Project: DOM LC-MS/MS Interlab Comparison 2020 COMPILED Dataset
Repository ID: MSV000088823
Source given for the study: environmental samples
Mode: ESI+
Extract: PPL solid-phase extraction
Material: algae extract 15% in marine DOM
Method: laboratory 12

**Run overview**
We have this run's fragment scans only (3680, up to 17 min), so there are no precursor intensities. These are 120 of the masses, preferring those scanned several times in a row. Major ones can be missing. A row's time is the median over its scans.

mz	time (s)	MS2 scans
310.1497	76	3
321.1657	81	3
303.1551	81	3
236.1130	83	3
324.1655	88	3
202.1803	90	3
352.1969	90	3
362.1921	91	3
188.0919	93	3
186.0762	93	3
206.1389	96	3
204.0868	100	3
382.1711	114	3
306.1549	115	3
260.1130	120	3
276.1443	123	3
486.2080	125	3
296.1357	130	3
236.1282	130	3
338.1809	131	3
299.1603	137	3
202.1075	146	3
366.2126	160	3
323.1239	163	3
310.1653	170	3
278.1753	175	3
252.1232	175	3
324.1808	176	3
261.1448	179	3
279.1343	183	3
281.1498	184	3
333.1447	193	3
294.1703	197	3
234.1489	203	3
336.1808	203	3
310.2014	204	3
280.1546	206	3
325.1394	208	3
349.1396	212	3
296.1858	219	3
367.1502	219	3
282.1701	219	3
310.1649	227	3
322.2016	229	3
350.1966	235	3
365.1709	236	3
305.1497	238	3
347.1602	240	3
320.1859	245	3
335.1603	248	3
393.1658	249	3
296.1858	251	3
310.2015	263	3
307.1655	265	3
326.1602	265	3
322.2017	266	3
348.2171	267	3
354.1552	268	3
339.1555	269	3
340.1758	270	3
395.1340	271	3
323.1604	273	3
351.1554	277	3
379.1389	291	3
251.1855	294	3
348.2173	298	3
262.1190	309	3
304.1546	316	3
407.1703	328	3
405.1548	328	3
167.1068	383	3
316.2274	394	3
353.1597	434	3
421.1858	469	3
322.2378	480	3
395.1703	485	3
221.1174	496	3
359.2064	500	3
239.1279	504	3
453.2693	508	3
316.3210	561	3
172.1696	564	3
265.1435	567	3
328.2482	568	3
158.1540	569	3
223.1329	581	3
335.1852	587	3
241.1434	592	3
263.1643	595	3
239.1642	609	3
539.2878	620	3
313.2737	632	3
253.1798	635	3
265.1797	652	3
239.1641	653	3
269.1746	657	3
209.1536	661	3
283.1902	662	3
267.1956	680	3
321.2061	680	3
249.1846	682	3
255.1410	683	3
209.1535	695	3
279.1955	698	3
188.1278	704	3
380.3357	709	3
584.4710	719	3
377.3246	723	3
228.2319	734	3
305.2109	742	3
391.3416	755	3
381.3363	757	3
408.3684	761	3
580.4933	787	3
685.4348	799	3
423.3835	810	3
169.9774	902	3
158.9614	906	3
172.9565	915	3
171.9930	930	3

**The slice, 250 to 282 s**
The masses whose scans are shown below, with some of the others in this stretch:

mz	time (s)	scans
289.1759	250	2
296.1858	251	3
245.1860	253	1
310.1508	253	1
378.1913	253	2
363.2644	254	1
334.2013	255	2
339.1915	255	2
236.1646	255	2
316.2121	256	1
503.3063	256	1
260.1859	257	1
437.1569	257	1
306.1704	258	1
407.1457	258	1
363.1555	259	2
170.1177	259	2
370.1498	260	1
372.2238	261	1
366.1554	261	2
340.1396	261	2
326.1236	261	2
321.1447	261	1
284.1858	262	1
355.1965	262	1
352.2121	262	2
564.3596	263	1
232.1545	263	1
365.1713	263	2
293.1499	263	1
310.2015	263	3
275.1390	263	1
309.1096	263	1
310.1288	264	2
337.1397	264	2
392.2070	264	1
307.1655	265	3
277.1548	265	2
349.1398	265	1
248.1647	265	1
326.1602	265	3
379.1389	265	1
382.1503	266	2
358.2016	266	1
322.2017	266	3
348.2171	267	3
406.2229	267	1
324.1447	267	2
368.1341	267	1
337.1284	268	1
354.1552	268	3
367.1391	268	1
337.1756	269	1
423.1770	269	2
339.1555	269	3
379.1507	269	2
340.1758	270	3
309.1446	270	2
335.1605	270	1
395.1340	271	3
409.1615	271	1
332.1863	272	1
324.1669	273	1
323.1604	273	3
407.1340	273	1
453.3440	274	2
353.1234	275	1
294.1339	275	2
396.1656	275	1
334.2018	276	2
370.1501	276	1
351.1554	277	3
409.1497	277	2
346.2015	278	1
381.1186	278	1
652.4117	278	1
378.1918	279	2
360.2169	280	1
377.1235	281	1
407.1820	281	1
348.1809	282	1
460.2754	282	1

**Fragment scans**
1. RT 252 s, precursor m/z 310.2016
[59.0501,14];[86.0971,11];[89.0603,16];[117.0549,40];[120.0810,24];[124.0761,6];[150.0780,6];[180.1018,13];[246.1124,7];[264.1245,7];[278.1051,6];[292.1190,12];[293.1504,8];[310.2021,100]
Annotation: C17H28NO4+; most likely C17H27NO4 as [M+H]+. No structure assigned. Confidence 0.78.
Annotated peaks: 59.0501 C3H7O+; 86.0971 C5H12N+; 117.0549 C5H9O3+; 120.0810 C8H10N+; 124.0761 C7H10NO+; 180.1018 C10H14NO2+; 310.2021 precursor

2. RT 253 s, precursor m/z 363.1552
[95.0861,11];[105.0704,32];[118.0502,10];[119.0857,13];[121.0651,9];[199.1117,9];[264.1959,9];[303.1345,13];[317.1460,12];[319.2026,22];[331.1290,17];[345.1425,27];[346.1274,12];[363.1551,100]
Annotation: Best ion formula, uncertain: C18H23N2O6+. Confidence 0.72.
Annotated peaks: 95.0861 C7H11+; 105.0704 C8H9+; 118.0502 C4H8NO3+; 119.0857 C9H11+; 121.0651 C8H9O+; 199.1117 C14H15O+; 303.1345 C16H19N2O4+ loss of C2H4O2; 331.1290 C17H19N2O5+ loss of CH4O; 363.1551 precursor

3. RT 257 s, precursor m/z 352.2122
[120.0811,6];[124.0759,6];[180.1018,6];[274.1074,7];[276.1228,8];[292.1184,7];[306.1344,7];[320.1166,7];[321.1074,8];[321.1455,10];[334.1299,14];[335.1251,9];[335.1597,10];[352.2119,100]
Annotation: Best ion formula, uncertain: C19H30NO5+. This ion alone may not settle the call.

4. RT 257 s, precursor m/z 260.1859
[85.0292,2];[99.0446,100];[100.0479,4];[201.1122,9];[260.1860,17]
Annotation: The ion is C13H26NO4+. Confidence 1.00.
Annotated peaks: 99.0446 C5H7O2+; 201.1122 C10H17O4+ loss of C3H9N; 260.1860 precursor
Possible structures for C13H26NO4 [M]+ (probability): [4-carboxy-3-(3-methylbutanoyloxy)butyl]-trimethylazanium, CC(C)CC(=O)OC(CC[N+](C)(C)C)CC(=O)O: 0.06; (4-carboxy-3-pentanoyloxybutyl)-trimethylazanium, CCCCC(=O)OC(CC[N+](C)(C)C)CC(=O)O: 0.05; something else: 0.89

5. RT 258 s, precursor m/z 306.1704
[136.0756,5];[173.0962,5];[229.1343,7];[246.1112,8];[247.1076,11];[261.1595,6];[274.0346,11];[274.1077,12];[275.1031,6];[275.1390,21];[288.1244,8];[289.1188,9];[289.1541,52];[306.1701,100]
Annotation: The ion is C17H24NO4+. This scan alone may not settle the call.

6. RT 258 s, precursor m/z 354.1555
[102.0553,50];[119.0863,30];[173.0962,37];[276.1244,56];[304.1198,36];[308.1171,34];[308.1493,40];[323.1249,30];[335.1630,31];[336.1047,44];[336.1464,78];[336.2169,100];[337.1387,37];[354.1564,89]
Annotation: Reads as calcium adduct ion (CaC14H29NO5Na+). Confidence 0.67.

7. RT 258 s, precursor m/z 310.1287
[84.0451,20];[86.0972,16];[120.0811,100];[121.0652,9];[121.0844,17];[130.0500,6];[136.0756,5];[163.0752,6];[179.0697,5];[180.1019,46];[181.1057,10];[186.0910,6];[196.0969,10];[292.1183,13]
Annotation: C15H20NO6+; most likely C15H19NO6 as [M+H]+. No structure assigned. Confidence 0.99. Class: Carboxylic acids and derivatives.
Annotated peaks: 84.0451 C4H6NO+; 86.0972 C5H12N+; 120.0811 C8H10N+; 121.0652 C8H9O+; 130.0500 C5H8NO3+; 136.0756 C8H10NO+; 163.0752 C10H11O2+; 180.1019 C10H14NO2+; 186.0910 C12H12NO+; 196.0969 C10H14NO3+; 292.1183 C15H18NO5+ loss of H2O

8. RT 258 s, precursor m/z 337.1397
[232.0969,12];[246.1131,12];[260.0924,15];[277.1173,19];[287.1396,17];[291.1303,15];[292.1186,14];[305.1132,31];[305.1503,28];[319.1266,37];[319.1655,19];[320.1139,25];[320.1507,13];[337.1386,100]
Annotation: Best ion formula, uncertain: C16H21N2O6+. Confidence 0.57.
Annotated peaks: 232.0969 C13H14NO3+; 246.1131 C14H16NO3+ loss of C2H5NO3; 260.0924 C14H14NO4+ loss of C2H7NO2; 292.1186 C15H18NO5+ loss of CH3NO; 305.1132 C15H17N2O5+ loss of CH4O; 320.1139 C16H18NO6+ loss of NH3; 337.1386 precursor

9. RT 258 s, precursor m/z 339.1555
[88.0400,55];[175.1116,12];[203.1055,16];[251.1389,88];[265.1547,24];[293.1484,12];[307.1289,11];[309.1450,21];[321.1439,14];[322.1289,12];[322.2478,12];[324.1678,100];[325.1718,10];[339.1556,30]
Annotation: Best ion formula, uncertain: C16H23N2O6+. This scan alone may not settle the call. Confidence 0.74.
Annotated peaks: 88.0400 C3H6NO2+; 175.1116 C12H15O+; 251.1389 C13H19N2O3+ loss of C3H4O3; 265.1547 C14H21N2O3+ loss of C2H2O3; 307.1289 C15H19N2O5+ loss of CH4O; 309.1450 C15H21N2O5+ loss of CH2O; 322.1289 C16H20NO6+ loss of NH3; 339.1556 precursor

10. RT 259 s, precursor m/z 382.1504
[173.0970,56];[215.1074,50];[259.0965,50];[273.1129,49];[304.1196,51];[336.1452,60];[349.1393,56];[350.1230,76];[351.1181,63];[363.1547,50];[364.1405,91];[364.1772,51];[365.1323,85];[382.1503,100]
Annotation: Reads as metal adduct ion. Confidence 0.62.

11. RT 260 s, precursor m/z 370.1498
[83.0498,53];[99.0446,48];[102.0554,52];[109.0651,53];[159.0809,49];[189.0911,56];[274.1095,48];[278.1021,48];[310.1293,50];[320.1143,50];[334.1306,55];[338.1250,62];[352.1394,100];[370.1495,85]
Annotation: The ion is C17H24NO8+. Confidence 1.00.
Annotated peaks: 83.0498 C5H7O+; 99.0446 C5H7O2+; 109.0651 C7H9O+; 159.0809 C11H11O+; 189.0911 C12H13O2+; 310.1293 C15H20NO6+ loss of C2H4O2; 320.1143 C16H18NO6+; 334.1306 C17H20NO6+ loss of 2 H2O; 338.1250 C16H20NO7+ loss of CH4O; 352.1394 C17H22NO7+ loss of H2O; 370.1495 precursor

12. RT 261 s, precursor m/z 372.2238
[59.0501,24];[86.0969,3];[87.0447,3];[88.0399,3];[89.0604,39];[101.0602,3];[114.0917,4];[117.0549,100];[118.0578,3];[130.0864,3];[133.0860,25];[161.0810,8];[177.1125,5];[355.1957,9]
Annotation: Likely COC(=O)COCCOCCOCCOCCOCCOCCO (C15H30O9, [M+NH4]+). Confidence 0.71.
Annotated peaks: 59.0501 C3H7O+; 89.0604 C4H9O2+ from *CCOCCO; 117.0549 C5H9O3+; 161.0810 C7H13O4+; 177.1125 C8H17O4+ from *CCOCCOCCOCCO
Possible structures for C15H30O9 [M+NH4]+ (probability): COC(=O)COCCOCCOCCOCCOCCOCCO: 0.71; O=C(O)CCOCCOCCOCCOCCOCCOCCO: 0.05; something else: 0.24

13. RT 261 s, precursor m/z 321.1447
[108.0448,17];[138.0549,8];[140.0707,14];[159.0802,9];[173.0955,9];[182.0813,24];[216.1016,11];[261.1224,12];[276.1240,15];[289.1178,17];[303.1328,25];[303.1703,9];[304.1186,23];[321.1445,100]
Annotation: The ion is C16H21N2O5+. This scan alone may not settle the call. Confidence 0.92.
Annotated peaks: 108.0448 C6H6NO+; 138.0549 C7H8NO2+; 140.0707 C7H10NO2+; 159.0802 C11H11O+; 182.0813 C9H12NO3+; 276.1240 C15H18NO4+ loss of CH3NO; 304.1186 C16H18NO5+ loss of NH3; 321.1445 precursor

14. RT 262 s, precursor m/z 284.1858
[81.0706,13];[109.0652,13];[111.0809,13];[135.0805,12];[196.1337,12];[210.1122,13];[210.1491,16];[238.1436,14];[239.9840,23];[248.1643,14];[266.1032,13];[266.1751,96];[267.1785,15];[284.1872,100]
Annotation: The ion is C15H26NO4+. Confidence 1.00.
Annotated peaks: 81.0706 C6H9+; 109.0652 C7H9O+; 111.0809 C7H11O+; 135.0805 C9H11O+; 196.1337 C11H18NO2+ loss of C4H8O2; 210.1122 C11H16NO3+ loss of C4H10O; 210.1491 C12H20NO2+ loss of C3H6O2; 238.1436 C13H20NO3+ loss of C2H6O; 248.1643 C15H22NO2+ loss of 2 H2O; 266.1751 C15H24NO3+ loss of H2O; 284.1872 precursor

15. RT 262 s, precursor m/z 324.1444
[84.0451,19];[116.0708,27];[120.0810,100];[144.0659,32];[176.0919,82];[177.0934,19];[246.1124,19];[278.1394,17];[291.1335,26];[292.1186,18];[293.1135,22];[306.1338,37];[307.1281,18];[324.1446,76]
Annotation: C16H22NO6+; most likely C16H21NO6 as [M+H]+. No structure assigned. Confidence 0.92.
Annotated peaks: 84.0451 C4H6NO+; 116.0708 C5H10NO2+; 120.0810 C8H10N+; 144.0659 C6H10NO3+; 176.0919 C7H14NO4+; 246.1124 C14H16NO3+ loss of C2H6O3; 278.1394 C15H20NO4+ loss of CH2O2; 292.1186 C15H18NO5+ loss of CH4O; 306.1338 C16H20NO5+ loss of H2O; 324.1446 precursor

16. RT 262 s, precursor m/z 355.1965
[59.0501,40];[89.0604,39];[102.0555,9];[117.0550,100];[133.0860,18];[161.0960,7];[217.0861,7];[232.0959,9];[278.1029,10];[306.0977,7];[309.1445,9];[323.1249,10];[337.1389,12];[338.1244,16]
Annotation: Elutes with scan 12, and the two masses fit one molecule, C15H30O9, as [M+NH4]+ there and [M+H]+ here. The ion is then C15H31O9+.
Annotated peaks: 59.0501 C3H7O+; 89.0604 C4H9O2+; 117.0550 C5H9O3+; 161.0960 C11H13O+

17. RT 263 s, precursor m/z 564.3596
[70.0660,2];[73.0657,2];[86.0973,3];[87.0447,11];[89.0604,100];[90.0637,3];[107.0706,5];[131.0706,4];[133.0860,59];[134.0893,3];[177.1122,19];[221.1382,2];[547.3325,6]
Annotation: Tentative: dodecaethylene glycol (C24H50O13, [M+NH4]+), C(COCCOCCOCCOCCOCCOCCO)OCCOCCOCCOCCOCCO, or a close isomer.
Annotated peaks: 73.0657 C4H9O+; 87.0447 C4H7O2+; 89.0604 C4H9O2+; 131.0706 C6H11O3+; 177.1122 C8H17O4+; 221.1382 C10H21O5+; 547.3325 C24H51O13+ loss of NH3

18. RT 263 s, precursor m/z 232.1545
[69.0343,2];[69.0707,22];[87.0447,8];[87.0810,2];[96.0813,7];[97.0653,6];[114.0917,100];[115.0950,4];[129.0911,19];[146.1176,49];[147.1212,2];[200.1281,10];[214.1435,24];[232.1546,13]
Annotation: The ion is C11H22NO4+. Confidence 1.00.
Annotated peaks: 69.0707 C5H9+; 87.0447 C4H7O2+; 96.0813 C6H10N+; 97.0653 C6H9O+; 114.0917 C6H12NO+; 129.0911 C7H13O2+; 146.1176 C7H16NO2+ loss of C4H6O2; 200.1281 C10H18NO3+ loss of CH4O; 214.1435 C11H20NO3+ loss of H2O; 232.1546 precursor

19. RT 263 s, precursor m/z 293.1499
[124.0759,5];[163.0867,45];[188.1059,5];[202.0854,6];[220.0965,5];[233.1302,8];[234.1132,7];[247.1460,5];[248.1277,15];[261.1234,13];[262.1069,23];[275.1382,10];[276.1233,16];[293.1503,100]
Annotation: C15H21N2O4+; most likely C15H20N2O4 as [M+H]+. No structure assigned. Confidence 0.86.
Annotated peaks: 124.0759 C7H10NO+; 163.0867 C9H11N2O+; 234.1132 C13H16NO3+ loss of C2H5NO; 261.1234 C14H17N2O3+ loss of CH4O; 276.1233 C15H18NO4+ loss of NH3; 293.1503 precursor
Possible structures for C15H20N2O4 [M+H]+ (probability): Epiderstatin, CC1CC(C)C(O)=NC1=CC(=O)CC1CC(=O)N=C(O)C1: 0.09; Bripiodionen, CC(C)C1OC(=C2C(=O)C(CC(N)=O)N=C2O)C=CC1C: 0.07; something else: 0.84

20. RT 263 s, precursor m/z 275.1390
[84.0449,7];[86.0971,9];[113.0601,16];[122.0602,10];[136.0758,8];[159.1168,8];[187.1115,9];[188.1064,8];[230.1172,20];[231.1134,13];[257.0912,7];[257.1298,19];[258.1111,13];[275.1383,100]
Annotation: Best ion formula, uncertain: C15H19N2O3+. Confidence 0.51.
Annotated peaks: 84.0449 C4H6NO+; 86.0971 C5H12N+; 113.0601 C6H9O2+; 122.0602 C7H8NO+; 136.0758 C8H10NO+; 159.1168 C12H15+; 187.1115 C13H15O+ loss of C2H4N2O2; 231.1134 C13H15N2O2+ loss of C2H4O; 257.1298 C15H17N2O2+ loss of H2O; 275.1383 precursor

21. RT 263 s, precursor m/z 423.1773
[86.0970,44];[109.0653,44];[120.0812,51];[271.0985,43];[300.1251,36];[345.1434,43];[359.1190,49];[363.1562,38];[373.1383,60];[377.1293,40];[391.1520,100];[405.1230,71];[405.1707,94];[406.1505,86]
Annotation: Best ion formula, uncertain: C20H27N2O8+. This scan alone may not settle the call. Confidence 0.72.
Annotated peaks: 86.0970 C5H12N+; 109.0653 C7H9O+; 120.0812 C8H10N+; 300.1251 C17H18NO4+; 345.1434 C15H23NO8+•; 363.1562 C18H23N2O6+ loss of C2H4O2; 391.1520 C19H23N2O7+ loss of CH4O; 406.1505 C20H24NO8+ loss of NH3

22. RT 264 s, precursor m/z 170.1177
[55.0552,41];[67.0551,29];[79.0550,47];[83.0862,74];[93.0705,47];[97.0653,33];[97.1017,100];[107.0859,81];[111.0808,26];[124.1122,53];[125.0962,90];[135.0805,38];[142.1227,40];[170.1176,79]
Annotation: The ion is C9H16NO2+. Confidence 1.00.
Annotated peaks: 55.0552 C4H7+; 67.0551 C5H7+; 79.0550 C6H7+ loss of C3H9NO2; 83.0862 C6H11+ loss of C3H5NO2; 93.0705 C7H9+ loss of C2H7NO2; 97.0653 C6H9O+ loss of C3H7NO; 97.1017 C7H13+ loss of C2H3NO2; 107.0859 C8H11+ loss of CH5NO2; 111.0808 C7H11O+ loss of C2H5NO; 124.1122 C8H14N+ loss of CH2O2; 125.0962 C8H13O+ loss of CH3NO; 135.0805 C9H11O+ loss of H2O + NH3; 142.1227 C8H16NO+ loss of CO; 170.1176 precursor

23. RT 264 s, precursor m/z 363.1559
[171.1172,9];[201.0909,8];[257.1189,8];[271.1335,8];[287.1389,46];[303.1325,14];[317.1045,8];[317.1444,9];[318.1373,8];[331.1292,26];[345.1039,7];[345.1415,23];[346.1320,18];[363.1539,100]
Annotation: Small ions: 171.1172 C13H15+. Formula: undetermined. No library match.

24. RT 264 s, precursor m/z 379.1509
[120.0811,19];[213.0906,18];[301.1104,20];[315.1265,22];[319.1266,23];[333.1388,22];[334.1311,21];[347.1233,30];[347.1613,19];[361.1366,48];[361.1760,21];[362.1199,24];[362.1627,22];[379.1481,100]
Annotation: Neutral losses: CH3NO to 334.1311. Small ions: 120.0811 C8H10N+. Formula: undetermined. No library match.

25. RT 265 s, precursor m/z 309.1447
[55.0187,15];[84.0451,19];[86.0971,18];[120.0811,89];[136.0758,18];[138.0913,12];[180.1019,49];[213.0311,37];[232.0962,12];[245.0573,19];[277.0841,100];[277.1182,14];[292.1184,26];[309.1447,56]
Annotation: C15H21N2O5+; most likely C15H20N2O5 as [M+H]+. No structure assigned. Confidence 0.99. Class: Carboxylic acids and derivatives.
Annotated peaks: 55.0187 C3H3O+; 84.0451 C4H6NO+; 86.0971 C5H12N+; 120.0811 C8H10N+; 136.0758 C8H10NO+; 138.0913 C8H12NO+; 180.1019 C10H14NO2+; 277.1182 C14H17N2O4+ loss of CH4O; 292.1184 C15H18NO5+ loss of NH3; 309.1447 precursor

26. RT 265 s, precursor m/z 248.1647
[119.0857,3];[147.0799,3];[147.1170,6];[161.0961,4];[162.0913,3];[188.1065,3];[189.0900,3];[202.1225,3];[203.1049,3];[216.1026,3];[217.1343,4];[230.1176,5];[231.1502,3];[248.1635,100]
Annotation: Neutral losses: C2H6O to 202.1225. Small ions: 147.1170 C11H15+, 119.0857 C9H11+. Formula: undetermined. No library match.

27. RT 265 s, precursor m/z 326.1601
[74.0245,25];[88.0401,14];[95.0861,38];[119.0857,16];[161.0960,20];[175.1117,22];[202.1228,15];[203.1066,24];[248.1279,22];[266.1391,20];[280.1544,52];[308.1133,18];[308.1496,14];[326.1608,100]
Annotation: C16H24NO6+; most likely C16H23NO6 as [M+H]+. No structure assigned. Confidence 0.94. Class: Carboxylic acids and derivatives.
Annotated peaks: 74.0245 C2H4NO2+; 88.0401 C3H6NO2+; 95.0861 C7H11+; 119.0857 C9H11+; 161.0960 C11H13O+; 175.1117 C12H15O+; 202.1228 C13H16NO+; 203.1066 C13H15O2+; 248.1279 C14H18NO3+ loss of C2H6O3; 266.1391 C14H20NO4+ loss of C2H4O2; 280.1544 C15H22NO4+ loss of CH2O2; 308.1496 C16H22NO5+ loss of H2O; 326.1608 precursor
Possible structures for C16H23NO6 [M+H]+ (probability): COC(=O)C(C)C=CC=C(C)C1CNC(C(=O)O)C1CC(=O)O (in silico): 0.08; CC(=CC=CC(C)(C)C(=O)O)C1CNC(C(=O)O)C1CC(=O)O: 0.04; COC(=O)C1NCC(C(C)=CC=CC(C)C(=O)O)C1CC(=O)O (in silico): 0.03; COC(=O)CC1C(C(C)=CC=CC(C)C(=O)O)CNC1C(=O)O (in silico): 0.03; something else: 0.82

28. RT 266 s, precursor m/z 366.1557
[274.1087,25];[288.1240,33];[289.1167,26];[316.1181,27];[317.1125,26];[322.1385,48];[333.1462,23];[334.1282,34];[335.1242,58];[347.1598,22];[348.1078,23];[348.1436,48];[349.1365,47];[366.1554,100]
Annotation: C18H24NO7+; most likely C18H23NO7 as [M+H]+. No structure assigned. Confidence 0.84.
Annotated peaks: 274.1087 C15H16NO4+ loss of C3H8O3; 288.1240 C16H18NO4+ loss of C2H6O3; 289.1167 C12H19NO7+•; 316.1181 C17H18NO5+; 366.1554 precursor

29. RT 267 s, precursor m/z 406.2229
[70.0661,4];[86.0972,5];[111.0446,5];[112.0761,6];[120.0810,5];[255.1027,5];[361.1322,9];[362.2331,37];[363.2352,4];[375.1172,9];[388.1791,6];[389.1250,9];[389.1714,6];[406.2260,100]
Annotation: Best ion formula, uncertain: C22H32NO6+. Confidence 0.89.
Annotated peaks: 70.0661 C4H8N+; 86.0972 C5H12N+; 111.0446 C6H7O2+; 112.0761 C6H10NO+; 120.0810 C8H10N+; 362.2331 C21H32NO4+ loss of CO2; 406.2260 precursor

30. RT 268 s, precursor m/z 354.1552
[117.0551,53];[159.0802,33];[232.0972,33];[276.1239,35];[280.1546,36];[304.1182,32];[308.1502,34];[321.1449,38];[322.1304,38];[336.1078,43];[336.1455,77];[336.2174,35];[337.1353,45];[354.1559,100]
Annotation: The ion is C17H24NO7+. Confidence 0.99.
Annotated peaks: 117.0551 C5H9O3+; 159.0802 C11H11O+; 232.0972 C13H14NO3+; 276.1239 C15H18NO4+ loss of C2H6O3; 280.1546 C15H22NO4+ loss of C2H2O3; 304.1182 C16H18NO5+; 308.1502 C16H22NO5+ loss of CH2O2; 322.1304 C16H20NO6+ loss of CH4O; 336.1455 C17H22NO6+ loss of H2O; 354.1559 precursor

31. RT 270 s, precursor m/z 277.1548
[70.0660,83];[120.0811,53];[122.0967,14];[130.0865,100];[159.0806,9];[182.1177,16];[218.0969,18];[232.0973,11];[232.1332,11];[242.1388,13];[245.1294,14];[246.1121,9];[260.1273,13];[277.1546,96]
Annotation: C15H21N2O3+; most likely C15H20N2O3 as [M+H]+. No structure assigned. Confidence 0.93.
Annotated peaks: 70.0660 C4H8N+; 120.0811 C8H10N+; 122.0967 C8H12N+; 130.0865 C6H12NO2+; 159.0806 C11H11O+; 182.1177 C10H16NO2+ loss of C5H5NO; 232.0973 C13H14NO3+ loss of C2H7N; 232.1332 C14H18NO2+ loss of CH3NO; 245.1294 C14H17N2O2+ loss of CH4O; 277.1546 precursor

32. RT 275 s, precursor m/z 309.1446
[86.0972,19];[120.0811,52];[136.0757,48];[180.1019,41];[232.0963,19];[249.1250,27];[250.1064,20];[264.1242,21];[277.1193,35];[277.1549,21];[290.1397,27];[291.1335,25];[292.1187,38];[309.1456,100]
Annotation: C15H21N2O5+; most likely C15H20N2O5 as [M+H]+. No structure assigned. Confidence 0.98.
Annotated peaks: 86.0972 C5H12N+; 120.0811 C8H10N+; 136.0757 C8H10NO+; 180.1019 C10H14NO2+; 249.1250 C13H17N2O3+ loss of C2H4O2; 264.1242 C14H18NO4+ loss of CH3NO; 277.1193 C14H17N2O4+ loss of CH4O; 292.1187 C15H18NO5+ loss of NH3; 309.1456 precursor
Possible structures for C15H20N2O5 [M+H]+ (probability): COC(=O)C(Cc1ccccc1)NC(=O)C(N)CCC(=O)O: 0.06; COC(=O)CC(N)C(=O)NC(Cc1ccccc1)C(=O)OC: 0.05; COC(=O)C(Cc1ccccc1)NC(=O)CCC(N)C(=O)O (in silico): 0.03; something else: 0.86

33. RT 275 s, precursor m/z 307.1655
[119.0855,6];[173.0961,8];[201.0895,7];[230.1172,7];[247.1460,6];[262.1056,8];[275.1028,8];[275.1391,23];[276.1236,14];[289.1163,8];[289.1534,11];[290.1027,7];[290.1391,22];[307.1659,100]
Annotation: The ion is C16H23N2O4+. Confidence 0.97.
Annotated peaks: 119.0855 C9H11+; 173.0961 C12H13O+; 275.1391 C15H19N2O3+ loss of CH4O; 276.1236 C15H18NO4+ loss of CH5N; 290.1391 C16H20NO4+ loss of NH3; 307.1659 precursor

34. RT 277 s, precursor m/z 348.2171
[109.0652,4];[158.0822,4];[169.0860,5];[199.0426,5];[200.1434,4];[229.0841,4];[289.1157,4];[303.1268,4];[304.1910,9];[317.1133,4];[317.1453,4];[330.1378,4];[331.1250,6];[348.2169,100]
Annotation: The ion is C20H30NO4+. Confidence 0.95.
Annotated peaks: 109.0652 C7H9O+; 158.0822 C7H12NO3+; 169.0860 C9H13O3+; 200.1434 C14H18N+; 304.1910 C18H26NO3+ loss of C2H4O; 348.2169 precursor

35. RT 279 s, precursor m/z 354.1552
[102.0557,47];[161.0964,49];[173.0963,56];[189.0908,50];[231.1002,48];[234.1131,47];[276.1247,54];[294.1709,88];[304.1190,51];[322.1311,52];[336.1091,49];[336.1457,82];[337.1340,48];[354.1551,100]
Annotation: The ion is C17H24NO7+. Confidence 0.97.
Annotated peaks: 102.0557 C4H8NO2+; 161.0964 C11H13O+; 173.0963 C12H13O+; 189.0908 C12H13O2+; 234.1131 C13H16NO3+; 276.1247 C15H18NO4+ loss of C2H6O3; 304.1190 C16H18NO5+; 336.1457 C17H22NO6+ loss of H2O; 354.1551 precursor

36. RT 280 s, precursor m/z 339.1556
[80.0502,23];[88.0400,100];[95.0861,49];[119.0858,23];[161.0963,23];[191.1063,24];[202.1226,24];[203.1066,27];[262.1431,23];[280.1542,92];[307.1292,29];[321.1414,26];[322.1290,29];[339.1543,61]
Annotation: Best ion formula, uncertain: C16H23N2O6+. Confidence 0.75.
Annotated peaks: 80.0502 C5H6N+; 88.0400 C3H6NO2+; 95.0861 C7H11+; 119.0858 C9H11+; 161.0963 C11H13O+; 191.1063 C12H15O2+; 202.1226 C13H16NO+; 203.1066 C13H15O2+; 280.1542 C15H22NO4+ loss of CHNO2; 307.1292 C15H19N2O5+ loss of CH4O; 322.1290 C16H20NO6+ loss of NH3; 339.1543 precursor

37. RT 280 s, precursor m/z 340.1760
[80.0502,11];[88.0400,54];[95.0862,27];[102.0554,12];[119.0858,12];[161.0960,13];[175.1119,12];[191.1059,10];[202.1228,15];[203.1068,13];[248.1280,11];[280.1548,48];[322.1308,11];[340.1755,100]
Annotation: C17H26NO6+; most likely C17H25NO6 as [M+H]+. No structure assigned. Confidence 0.80.
Annotated peaks: 80.0502 C5H6N+; 88.0400 C3H6NO2+; 95.0862 C7H11+; 102.0554 C4H8NO2+; 119.0858 C9H11+; 161.0960 C11H13O+; 175.1119 C12H15O+; 202.1228 C13H16NO+; 203.1068 C13H15O2+; 248.1280 C14H18NO3+ loss of C3H8O3; 280.1548 C15H22NO4+ loss of C2H4O2; 340.1755 precursor

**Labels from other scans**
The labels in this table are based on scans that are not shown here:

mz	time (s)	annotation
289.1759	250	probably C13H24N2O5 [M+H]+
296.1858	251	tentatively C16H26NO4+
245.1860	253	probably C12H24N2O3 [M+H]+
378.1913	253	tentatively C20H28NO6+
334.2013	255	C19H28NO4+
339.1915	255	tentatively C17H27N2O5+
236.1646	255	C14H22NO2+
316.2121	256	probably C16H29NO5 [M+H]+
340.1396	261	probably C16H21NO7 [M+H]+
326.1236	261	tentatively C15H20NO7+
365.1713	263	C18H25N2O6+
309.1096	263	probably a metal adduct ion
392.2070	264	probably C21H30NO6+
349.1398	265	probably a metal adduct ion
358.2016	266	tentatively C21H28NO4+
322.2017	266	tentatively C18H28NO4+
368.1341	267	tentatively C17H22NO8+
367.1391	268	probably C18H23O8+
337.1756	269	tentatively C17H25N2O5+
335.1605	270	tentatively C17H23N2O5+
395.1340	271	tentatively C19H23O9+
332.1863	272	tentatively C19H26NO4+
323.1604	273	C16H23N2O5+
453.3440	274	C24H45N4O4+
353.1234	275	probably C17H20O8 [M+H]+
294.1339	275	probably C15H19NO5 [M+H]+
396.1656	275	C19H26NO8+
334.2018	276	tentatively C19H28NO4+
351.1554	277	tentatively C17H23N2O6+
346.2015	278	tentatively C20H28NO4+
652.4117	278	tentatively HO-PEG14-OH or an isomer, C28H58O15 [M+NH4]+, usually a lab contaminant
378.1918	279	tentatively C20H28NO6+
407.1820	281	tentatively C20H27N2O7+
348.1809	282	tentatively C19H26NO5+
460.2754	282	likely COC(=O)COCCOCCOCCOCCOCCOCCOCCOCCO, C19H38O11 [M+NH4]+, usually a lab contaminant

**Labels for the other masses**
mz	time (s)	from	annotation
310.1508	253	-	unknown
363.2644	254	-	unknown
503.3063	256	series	likely a PEG-type polymer or detergent, one of a series 44.026 Da apart in neutral mass
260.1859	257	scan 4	C13H26NO4+
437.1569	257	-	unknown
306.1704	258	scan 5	probably C17H24NO4+
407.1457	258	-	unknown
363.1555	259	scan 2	tentatively C18H23N2O6+
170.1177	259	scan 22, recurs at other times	C9H16NO2+ (perhaps background, or a peak's tail)
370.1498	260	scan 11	C17H24NO8+
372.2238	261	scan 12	likely COC(=O)COCCOCCOCCOCCOCCOCCO, C15H30O9 [M+NH4]+, usually a lab contaminant
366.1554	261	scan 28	probably C18H23NO7 [M+H]+
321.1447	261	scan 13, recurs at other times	probably C16H21N2O5+ (perhaps background, or a peak's tail)
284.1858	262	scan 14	C15H26NO4+
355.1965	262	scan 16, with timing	probably [M+H]+ of the molecule that gives 372.2238 (likely COC(=O)COCCOCCOCCOCCOCCOCCO), usually a lab contaminant
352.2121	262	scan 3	tentatively C19H30NO5+
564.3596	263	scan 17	tentatively dodecaethylene glycol or an isomer, C24H50O13 [M+NH4]+, usually a lab contaminant
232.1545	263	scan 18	C11H22NO4+
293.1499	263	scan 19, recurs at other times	probably C15H20N2O4 [M+H]+ (perhaps background, or a peak's tail)
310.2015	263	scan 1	probably C17H27NO4 [M+H]+
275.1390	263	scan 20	tentatively C15H19N2O3+
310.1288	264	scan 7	probably C15H19NO6 [M+H]+
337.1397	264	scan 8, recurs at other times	tentatively C16H21N2O6+ (perhaps background, or a peak's tail)
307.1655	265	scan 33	C16H23N2O4+
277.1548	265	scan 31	probably C15H20N2O3 [M+H]+
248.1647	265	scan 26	unknown
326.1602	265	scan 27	probably C16H23NO6 [M+H]+
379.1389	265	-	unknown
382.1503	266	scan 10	probably a metal adduct ion
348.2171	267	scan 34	C20H30NO4+
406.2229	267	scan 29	tentatively C22H32NO6+
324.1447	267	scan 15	probably C16H21NO6 [M+H]+
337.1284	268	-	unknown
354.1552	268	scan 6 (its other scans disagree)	probably a calcium adduct ion
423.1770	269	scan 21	tentatively C20H27N2O8+
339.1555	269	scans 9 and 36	tentatively C16H23N2O6+
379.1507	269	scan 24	unknown
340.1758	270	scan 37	probably C17H25NO6 [M+H]+
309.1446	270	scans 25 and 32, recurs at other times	probably C15H20N2O5 [M+H]+ (perhaps background, or a peak's tail)
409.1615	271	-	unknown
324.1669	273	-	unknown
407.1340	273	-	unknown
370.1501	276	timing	probably [M+NH4]+ of the molecule that gives 353.1234 (C17H20O8)
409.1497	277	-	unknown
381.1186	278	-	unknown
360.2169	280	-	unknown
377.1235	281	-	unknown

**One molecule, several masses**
- At 261 s, 2 masses probably come from one molecule, likely COC(=O)COCCOCCOCCOCCOCCOCCO (C15H30O9), usually a lab contaminant: 372.2238 [M+NH4]+ and 355.1965 [M+H]+.
- At 275 s, 2 masses probably come from one molecule, C17H20O8: 353.1234 [M+H]+ and 370.1501 [M+NH4]+.